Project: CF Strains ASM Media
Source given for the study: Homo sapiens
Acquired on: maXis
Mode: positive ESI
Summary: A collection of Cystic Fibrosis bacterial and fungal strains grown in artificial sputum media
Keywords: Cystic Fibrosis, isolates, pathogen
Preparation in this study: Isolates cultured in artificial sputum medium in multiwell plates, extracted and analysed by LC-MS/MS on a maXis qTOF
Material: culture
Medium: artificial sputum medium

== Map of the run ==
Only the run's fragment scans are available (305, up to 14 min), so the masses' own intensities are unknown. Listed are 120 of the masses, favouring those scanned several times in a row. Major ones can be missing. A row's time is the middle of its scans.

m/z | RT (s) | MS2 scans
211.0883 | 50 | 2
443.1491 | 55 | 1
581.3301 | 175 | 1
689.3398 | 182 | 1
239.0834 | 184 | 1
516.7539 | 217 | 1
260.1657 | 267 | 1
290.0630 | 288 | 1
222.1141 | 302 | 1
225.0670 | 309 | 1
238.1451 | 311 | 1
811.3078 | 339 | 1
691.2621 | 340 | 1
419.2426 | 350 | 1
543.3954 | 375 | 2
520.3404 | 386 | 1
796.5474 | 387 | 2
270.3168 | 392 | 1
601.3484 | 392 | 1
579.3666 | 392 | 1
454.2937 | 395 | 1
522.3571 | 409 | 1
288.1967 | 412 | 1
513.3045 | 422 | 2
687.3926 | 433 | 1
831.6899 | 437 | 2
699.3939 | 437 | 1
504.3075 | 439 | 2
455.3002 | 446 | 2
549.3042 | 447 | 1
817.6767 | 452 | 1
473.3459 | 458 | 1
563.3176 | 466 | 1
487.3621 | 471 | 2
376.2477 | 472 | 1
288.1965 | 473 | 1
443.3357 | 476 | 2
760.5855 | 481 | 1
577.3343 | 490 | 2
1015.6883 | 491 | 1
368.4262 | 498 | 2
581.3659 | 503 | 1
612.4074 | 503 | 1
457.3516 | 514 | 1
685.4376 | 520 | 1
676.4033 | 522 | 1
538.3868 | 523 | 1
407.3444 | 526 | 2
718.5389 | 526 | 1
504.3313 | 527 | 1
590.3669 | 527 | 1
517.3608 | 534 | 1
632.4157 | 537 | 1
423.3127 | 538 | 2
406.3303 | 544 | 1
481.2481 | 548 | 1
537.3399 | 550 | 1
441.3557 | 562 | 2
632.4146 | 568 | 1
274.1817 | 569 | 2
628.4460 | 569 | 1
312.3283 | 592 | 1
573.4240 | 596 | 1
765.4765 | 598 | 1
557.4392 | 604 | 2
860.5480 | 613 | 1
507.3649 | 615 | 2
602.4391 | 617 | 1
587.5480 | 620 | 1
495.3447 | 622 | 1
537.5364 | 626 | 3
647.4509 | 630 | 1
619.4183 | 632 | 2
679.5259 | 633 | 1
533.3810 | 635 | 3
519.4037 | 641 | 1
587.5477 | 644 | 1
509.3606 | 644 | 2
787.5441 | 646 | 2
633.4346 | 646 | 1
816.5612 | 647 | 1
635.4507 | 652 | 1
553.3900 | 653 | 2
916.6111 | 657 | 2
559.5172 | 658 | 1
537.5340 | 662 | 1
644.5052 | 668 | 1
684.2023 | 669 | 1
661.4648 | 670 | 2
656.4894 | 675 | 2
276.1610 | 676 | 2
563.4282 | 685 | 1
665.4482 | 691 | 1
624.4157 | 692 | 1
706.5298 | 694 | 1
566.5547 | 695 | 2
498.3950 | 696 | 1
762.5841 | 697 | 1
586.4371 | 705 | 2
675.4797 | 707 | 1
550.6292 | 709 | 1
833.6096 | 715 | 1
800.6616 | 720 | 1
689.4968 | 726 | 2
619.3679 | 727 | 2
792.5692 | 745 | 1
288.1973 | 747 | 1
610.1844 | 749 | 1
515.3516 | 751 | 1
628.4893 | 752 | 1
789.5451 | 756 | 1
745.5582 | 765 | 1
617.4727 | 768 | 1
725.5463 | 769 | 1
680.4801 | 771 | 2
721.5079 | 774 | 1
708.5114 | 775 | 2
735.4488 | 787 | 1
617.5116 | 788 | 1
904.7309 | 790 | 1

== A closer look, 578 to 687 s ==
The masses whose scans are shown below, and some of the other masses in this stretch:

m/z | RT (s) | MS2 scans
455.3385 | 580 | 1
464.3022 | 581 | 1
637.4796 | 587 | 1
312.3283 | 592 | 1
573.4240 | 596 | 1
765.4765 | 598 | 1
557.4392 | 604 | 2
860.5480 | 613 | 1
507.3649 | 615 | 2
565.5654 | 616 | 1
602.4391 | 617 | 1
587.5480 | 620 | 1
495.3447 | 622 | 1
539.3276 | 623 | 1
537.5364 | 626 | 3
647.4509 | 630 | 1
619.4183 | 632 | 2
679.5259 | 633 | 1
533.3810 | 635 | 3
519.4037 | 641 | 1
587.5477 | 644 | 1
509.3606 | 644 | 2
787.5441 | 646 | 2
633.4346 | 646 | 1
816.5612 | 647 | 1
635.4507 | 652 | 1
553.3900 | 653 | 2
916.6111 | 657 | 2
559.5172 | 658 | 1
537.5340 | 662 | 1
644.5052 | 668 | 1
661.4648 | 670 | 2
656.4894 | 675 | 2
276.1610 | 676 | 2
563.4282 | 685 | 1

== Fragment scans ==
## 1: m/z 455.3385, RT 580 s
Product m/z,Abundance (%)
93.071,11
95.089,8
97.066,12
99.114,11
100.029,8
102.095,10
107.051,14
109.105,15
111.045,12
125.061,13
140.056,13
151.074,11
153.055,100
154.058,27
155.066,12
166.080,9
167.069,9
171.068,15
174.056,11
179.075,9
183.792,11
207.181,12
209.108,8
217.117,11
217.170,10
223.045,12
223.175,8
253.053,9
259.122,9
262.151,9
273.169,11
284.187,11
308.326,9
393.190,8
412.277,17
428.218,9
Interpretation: Fragments with one fitting formula: 125.061 C7H9O2+, 97.066 C6H9O+, 93.071 C7H9+.

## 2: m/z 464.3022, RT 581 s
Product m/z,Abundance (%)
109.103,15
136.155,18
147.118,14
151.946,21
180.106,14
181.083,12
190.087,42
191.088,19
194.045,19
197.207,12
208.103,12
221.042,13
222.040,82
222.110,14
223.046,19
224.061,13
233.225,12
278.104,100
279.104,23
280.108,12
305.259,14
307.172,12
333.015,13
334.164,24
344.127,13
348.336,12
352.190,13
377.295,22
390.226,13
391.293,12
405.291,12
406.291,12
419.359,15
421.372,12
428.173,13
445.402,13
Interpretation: Candidate ion formulas, none certain: C26H42NO6+, score 0.22.

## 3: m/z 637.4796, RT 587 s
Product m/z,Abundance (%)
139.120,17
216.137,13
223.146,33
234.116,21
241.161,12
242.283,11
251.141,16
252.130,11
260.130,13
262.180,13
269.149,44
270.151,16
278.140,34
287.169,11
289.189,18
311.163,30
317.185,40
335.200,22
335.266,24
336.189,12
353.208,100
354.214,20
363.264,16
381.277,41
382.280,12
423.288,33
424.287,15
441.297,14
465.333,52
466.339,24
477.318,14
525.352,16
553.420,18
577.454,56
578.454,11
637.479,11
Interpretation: Tentative composition C36H65N2O7+. Another ion of the same compound would help confirm this.
Fragment ions:
- 637.479 C36H65N2O7+ precursor
- 577.454 C34H61N2O5+ (C2H4O2 lost)
- 553.420 C31H57N2O6+ (C5H8O lost)
- 525.352 C28H49N2O7+ (C8H16 lost)
- 477.318 C28H45O6+ (C8H20N2O lost)
- 465.333 C26H45N2O5+ (C10H20O2 lost)
- 441.297 C23H41N2O6+ (C13H24O lost)
- 423.288 C23H39N2O5+
- 381.277 C21H37N2O4+
- 363.264 C21H35N2O3+
- 353.208 C18H29N2O5+
- 335.200 C23H27O2+
- 317.185 C18H25N2O3+
- 311.163 C20H23O3+
- 289.189 C17H25N2O2+
- 278.140 C15H20NO4+
- 269.149 C13H21N2O4+
- 262.180 C16H24NO2+
- 260.130 C15H18NO3+
- 251.141 C18H19O+
- 242.283 C16H36N+
- 241.161 C17H21O+
- 223.146 C17H19+
- 216.137 C14H18NO+

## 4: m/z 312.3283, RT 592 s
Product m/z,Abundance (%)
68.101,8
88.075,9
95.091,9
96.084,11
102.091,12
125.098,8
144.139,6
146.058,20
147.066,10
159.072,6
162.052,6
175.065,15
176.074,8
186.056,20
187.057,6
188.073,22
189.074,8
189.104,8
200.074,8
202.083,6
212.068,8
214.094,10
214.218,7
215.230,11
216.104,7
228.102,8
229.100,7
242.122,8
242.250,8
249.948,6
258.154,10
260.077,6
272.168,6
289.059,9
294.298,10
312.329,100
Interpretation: Tentative composition C20H42NO+. This scan alone may not settle the call. Some main peaks are unassigned, so the spectrum may be mixed.

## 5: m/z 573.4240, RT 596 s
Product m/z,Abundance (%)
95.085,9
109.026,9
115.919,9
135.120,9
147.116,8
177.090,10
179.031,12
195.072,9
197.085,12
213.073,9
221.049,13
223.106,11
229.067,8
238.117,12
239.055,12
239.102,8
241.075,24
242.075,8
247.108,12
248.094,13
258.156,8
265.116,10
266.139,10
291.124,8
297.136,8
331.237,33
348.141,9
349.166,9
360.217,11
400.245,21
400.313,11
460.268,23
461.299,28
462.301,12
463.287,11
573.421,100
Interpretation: Tentative composition C32H58N2NaO5+. Another ion of the same compound would help confirm this.
Fragment ions:
- 573.421 C32H58N2NaO5+ precursor
- 461.299 C24H42N2NaO5+ (C8H16 lost)
- 400.245 C22H35NNaO4+ (C10H23NO lost)
- 360.217 C19H31NNaO4+
- 291.124 C16H19O5+
- 266.139 C14H20NO4+
- 265.116 C11H18N2NaO4+
- 223.106 C9H16N2NaO3+
- 213.073 C8H14NaO5+
- 179.031 C7H8NaO4+
- 109.026 C4H6NaO2+
- 95.085 C7H11+

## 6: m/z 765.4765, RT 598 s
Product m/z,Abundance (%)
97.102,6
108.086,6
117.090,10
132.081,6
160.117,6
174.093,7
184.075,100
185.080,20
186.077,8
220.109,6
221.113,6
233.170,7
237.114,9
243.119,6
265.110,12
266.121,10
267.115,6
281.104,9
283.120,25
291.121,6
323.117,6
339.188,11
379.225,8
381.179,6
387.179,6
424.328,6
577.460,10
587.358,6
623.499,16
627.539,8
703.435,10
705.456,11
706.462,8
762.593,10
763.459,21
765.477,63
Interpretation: Neutral losses: C2H4O2 to 705.456. Fragments with one fitting formula: 132.081 C9H10N+, 97.102 C7H13+.

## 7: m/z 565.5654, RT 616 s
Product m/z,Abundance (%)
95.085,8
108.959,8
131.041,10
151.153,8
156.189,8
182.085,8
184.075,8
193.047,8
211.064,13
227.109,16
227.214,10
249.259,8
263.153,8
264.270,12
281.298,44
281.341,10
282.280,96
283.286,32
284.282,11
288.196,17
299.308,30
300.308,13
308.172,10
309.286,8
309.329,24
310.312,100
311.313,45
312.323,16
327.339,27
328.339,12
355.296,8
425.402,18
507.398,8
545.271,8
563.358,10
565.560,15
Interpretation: Tentative composition C36H73N2O2+.
Structure candidates for C36H72N2O2 [M+H]+, most likely first:
- N-[2-(hexadecanoylamino)ethyl]octadecanamide, CCCCCCCCCCCCCCCCCC(=O)NCCNC(=O)CCCCCCCCCCCCCCC (0.29)
- N-[4-(hexadecanoylamino)butyl]hexadecanamide, CCCCCCCCCCCCCCCC(=O)NCCCCNC(=O)CCCCCCCCCCCCCCC (0.08)
- something else (0.63)
Fragment ions:
- 327.339 C20H43N2O+
- 310.312 C20H40NO+
- 309.329 C20H41N2+
- 299.308 C18H39N2O+
- 282.280 C18H36NO+
- 264.270 C18H34N+
- 249.259 C18H33+
- 227.214 C13H27N2O+
- 95.085 C7H11+

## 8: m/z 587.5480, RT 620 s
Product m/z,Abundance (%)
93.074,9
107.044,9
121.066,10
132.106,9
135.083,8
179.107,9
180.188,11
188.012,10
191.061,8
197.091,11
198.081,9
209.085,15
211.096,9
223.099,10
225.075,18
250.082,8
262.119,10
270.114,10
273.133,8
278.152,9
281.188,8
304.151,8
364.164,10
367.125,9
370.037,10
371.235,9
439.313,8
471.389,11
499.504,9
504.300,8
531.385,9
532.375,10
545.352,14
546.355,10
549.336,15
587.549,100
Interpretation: The ion is C36H72N2NaO2+. Another ion of the same compound would help confirm this.

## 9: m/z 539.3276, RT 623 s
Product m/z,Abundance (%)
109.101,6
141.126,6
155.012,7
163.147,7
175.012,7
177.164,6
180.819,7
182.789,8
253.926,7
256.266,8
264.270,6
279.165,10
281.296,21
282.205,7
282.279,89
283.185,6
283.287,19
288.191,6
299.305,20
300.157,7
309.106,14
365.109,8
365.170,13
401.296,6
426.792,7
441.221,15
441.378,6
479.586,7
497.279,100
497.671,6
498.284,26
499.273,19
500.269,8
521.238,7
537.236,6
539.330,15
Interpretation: Tentative composition C31H49NaO4P+. Another ion of the same compound would help confirm this. Some main peaks are unassigned, so the spectrum may be mixed.

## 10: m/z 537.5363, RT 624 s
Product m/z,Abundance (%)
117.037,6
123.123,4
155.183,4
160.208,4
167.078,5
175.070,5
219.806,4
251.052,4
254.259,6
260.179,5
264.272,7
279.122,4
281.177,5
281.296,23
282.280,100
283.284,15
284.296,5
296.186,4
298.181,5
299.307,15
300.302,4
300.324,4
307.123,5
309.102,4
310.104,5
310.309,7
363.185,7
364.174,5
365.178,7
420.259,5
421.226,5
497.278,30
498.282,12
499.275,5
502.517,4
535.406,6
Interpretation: Tentative composition C34H69N2O2+.
Structure candidates for C34H68N2O2 [M+H]+, most likely first:
- N-[2-(hexadecanoylamino)ethyl]hexadecanamide, CCCCCCCCCCCCCCCC(=O)NCCNC(=O)CCCCCCCCCCCCCCC (0.20)
- something else (0.80)
Fragment ions:
- 310.309 C20H40NO+
- 300.324 C19H42NO+
- 299.307 C18H39N2O+
- 284.296 C18H38NO+
- 282.280 C18H36NO+
- 281.296 C18H37N2+

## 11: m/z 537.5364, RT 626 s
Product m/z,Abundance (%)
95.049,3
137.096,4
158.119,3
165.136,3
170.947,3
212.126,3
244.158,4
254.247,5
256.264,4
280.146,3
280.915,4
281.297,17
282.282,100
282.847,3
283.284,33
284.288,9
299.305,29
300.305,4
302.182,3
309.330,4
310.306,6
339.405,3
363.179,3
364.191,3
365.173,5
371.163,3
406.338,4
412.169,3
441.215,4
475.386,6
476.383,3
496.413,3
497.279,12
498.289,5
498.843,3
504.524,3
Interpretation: The ion is C34H69N2O2+. This scan alone may not settle the call.

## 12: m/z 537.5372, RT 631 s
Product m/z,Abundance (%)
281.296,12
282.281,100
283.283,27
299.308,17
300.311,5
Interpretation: [M+H]+ of C34H68N2O2; a weak lead is N-[2-(hexadecanoylamino)ethyl]hexadecanamide, CCCCCCCCCCCCCCCC(=O)NCCNC(=O)CCCCCCCCCCCCCCC or something close to it.
Fragment ions:
- 299.308 C18H39N2O+
- 282.281 C18H36NO+
- 281.296 C18H37N2+

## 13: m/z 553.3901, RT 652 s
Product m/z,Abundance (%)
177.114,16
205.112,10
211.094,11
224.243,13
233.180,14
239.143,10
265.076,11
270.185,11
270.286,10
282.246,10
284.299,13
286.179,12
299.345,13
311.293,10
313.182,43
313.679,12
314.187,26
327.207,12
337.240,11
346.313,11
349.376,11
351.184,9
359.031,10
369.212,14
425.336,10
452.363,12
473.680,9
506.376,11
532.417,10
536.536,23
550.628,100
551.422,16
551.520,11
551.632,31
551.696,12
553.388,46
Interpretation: Tentative composition C33H54NaO5+. This scan alone may not settle the call. Some main peaks are unassigned, so the spectrum may be mixed.

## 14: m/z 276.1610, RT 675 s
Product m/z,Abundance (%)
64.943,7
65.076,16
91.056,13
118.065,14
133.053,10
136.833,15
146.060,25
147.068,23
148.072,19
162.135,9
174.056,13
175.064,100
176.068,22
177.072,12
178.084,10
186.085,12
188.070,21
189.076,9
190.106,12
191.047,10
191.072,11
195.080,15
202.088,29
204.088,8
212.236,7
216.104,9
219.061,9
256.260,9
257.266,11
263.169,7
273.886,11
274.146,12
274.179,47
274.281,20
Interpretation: Tentative composition C16H22NO3+.
Structure candidates for C16H21NO3 [M+H]+, most likely first:
- 3-hydroxy-2-(7-hydroxyheptyl)-1H-quinolin-4-one, OCCCCCCCc1nc2ccccc2c(O)c1O (in silico) (0.11)
- something else (0.89)
Fragment ions:
- 216.104 C13H14NO2+ (C3H8O lost)
- 202.088 C12H12NO2+ (C4H10O lost)
- 195.080 C14H11O+
- 191.072 C11H11O3+ (C5H11N lost)
- 188.070 C11H10NO2+ (C5H12O lost)
- 174.056 C10H8NO2+ (C6H14O lost)
- 146.060 C9H8NO+ (C7H14O2 lost)
- 118.065 C8H8N+ (C8H14O3 lost)

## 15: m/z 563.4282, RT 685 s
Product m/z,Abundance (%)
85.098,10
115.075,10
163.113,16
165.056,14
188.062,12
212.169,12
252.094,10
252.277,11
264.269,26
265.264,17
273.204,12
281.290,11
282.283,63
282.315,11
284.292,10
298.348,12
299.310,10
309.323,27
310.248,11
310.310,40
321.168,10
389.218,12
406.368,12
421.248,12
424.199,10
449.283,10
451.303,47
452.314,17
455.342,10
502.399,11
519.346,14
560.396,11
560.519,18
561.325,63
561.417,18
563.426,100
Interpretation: Tentative composition C29H59N2O8+. This scan alone may not settle the call.

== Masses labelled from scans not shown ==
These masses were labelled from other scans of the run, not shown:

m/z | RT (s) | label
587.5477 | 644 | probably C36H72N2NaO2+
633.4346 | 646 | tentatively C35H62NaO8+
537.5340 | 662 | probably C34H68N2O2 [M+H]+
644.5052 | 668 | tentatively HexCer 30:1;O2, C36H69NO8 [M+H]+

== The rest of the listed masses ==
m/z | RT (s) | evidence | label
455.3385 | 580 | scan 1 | no label
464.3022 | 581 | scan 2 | no label
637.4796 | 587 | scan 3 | tentatively C36H65N2O7+
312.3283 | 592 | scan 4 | tentatively C20H42NO+ (the spectrum may be mixed)
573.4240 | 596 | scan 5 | tentatively C32H58N2NaO5+
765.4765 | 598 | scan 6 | no label
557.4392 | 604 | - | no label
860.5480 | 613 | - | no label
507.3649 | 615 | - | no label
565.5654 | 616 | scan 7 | tentatively C36H73N2O2+
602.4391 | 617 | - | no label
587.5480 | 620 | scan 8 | probably C36H72N2NaO2+
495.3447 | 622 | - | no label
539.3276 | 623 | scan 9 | tentatively C31H49NaO4P+ (the spectrum may be mixed)
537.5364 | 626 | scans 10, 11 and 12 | tentatively N-[2-(hexadecanoylamino)ethyl]hexadecanamide or an isomer, C34H68N2O2 [M+H]+, usually a lab contaminant
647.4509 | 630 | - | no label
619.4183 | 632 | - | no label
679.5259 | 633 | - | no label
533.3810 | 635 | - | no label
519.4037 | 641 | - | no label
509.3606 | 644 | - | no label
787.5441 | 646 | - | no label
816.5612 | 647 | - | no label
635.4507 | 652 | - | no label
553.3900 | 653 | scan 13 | tentatively C33H54NaO5+ (the spectrum may be mixed)
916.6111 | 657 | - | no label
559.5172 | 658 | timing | probably [M+Na]+ of the molecule that gives 537.5340 (C34H68N2O2)
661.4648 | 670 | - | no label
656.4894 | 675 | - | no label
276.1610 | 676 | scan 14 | tentatively C16H22NO3+
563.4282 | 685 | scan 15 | tentatively C29H59N2O8+

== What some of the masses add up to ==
- At 662 s, 2 masses probably come from one molecule, C34H68N2O2: 537.5340 [M+H]+ and 559.5172 [M+Na]+.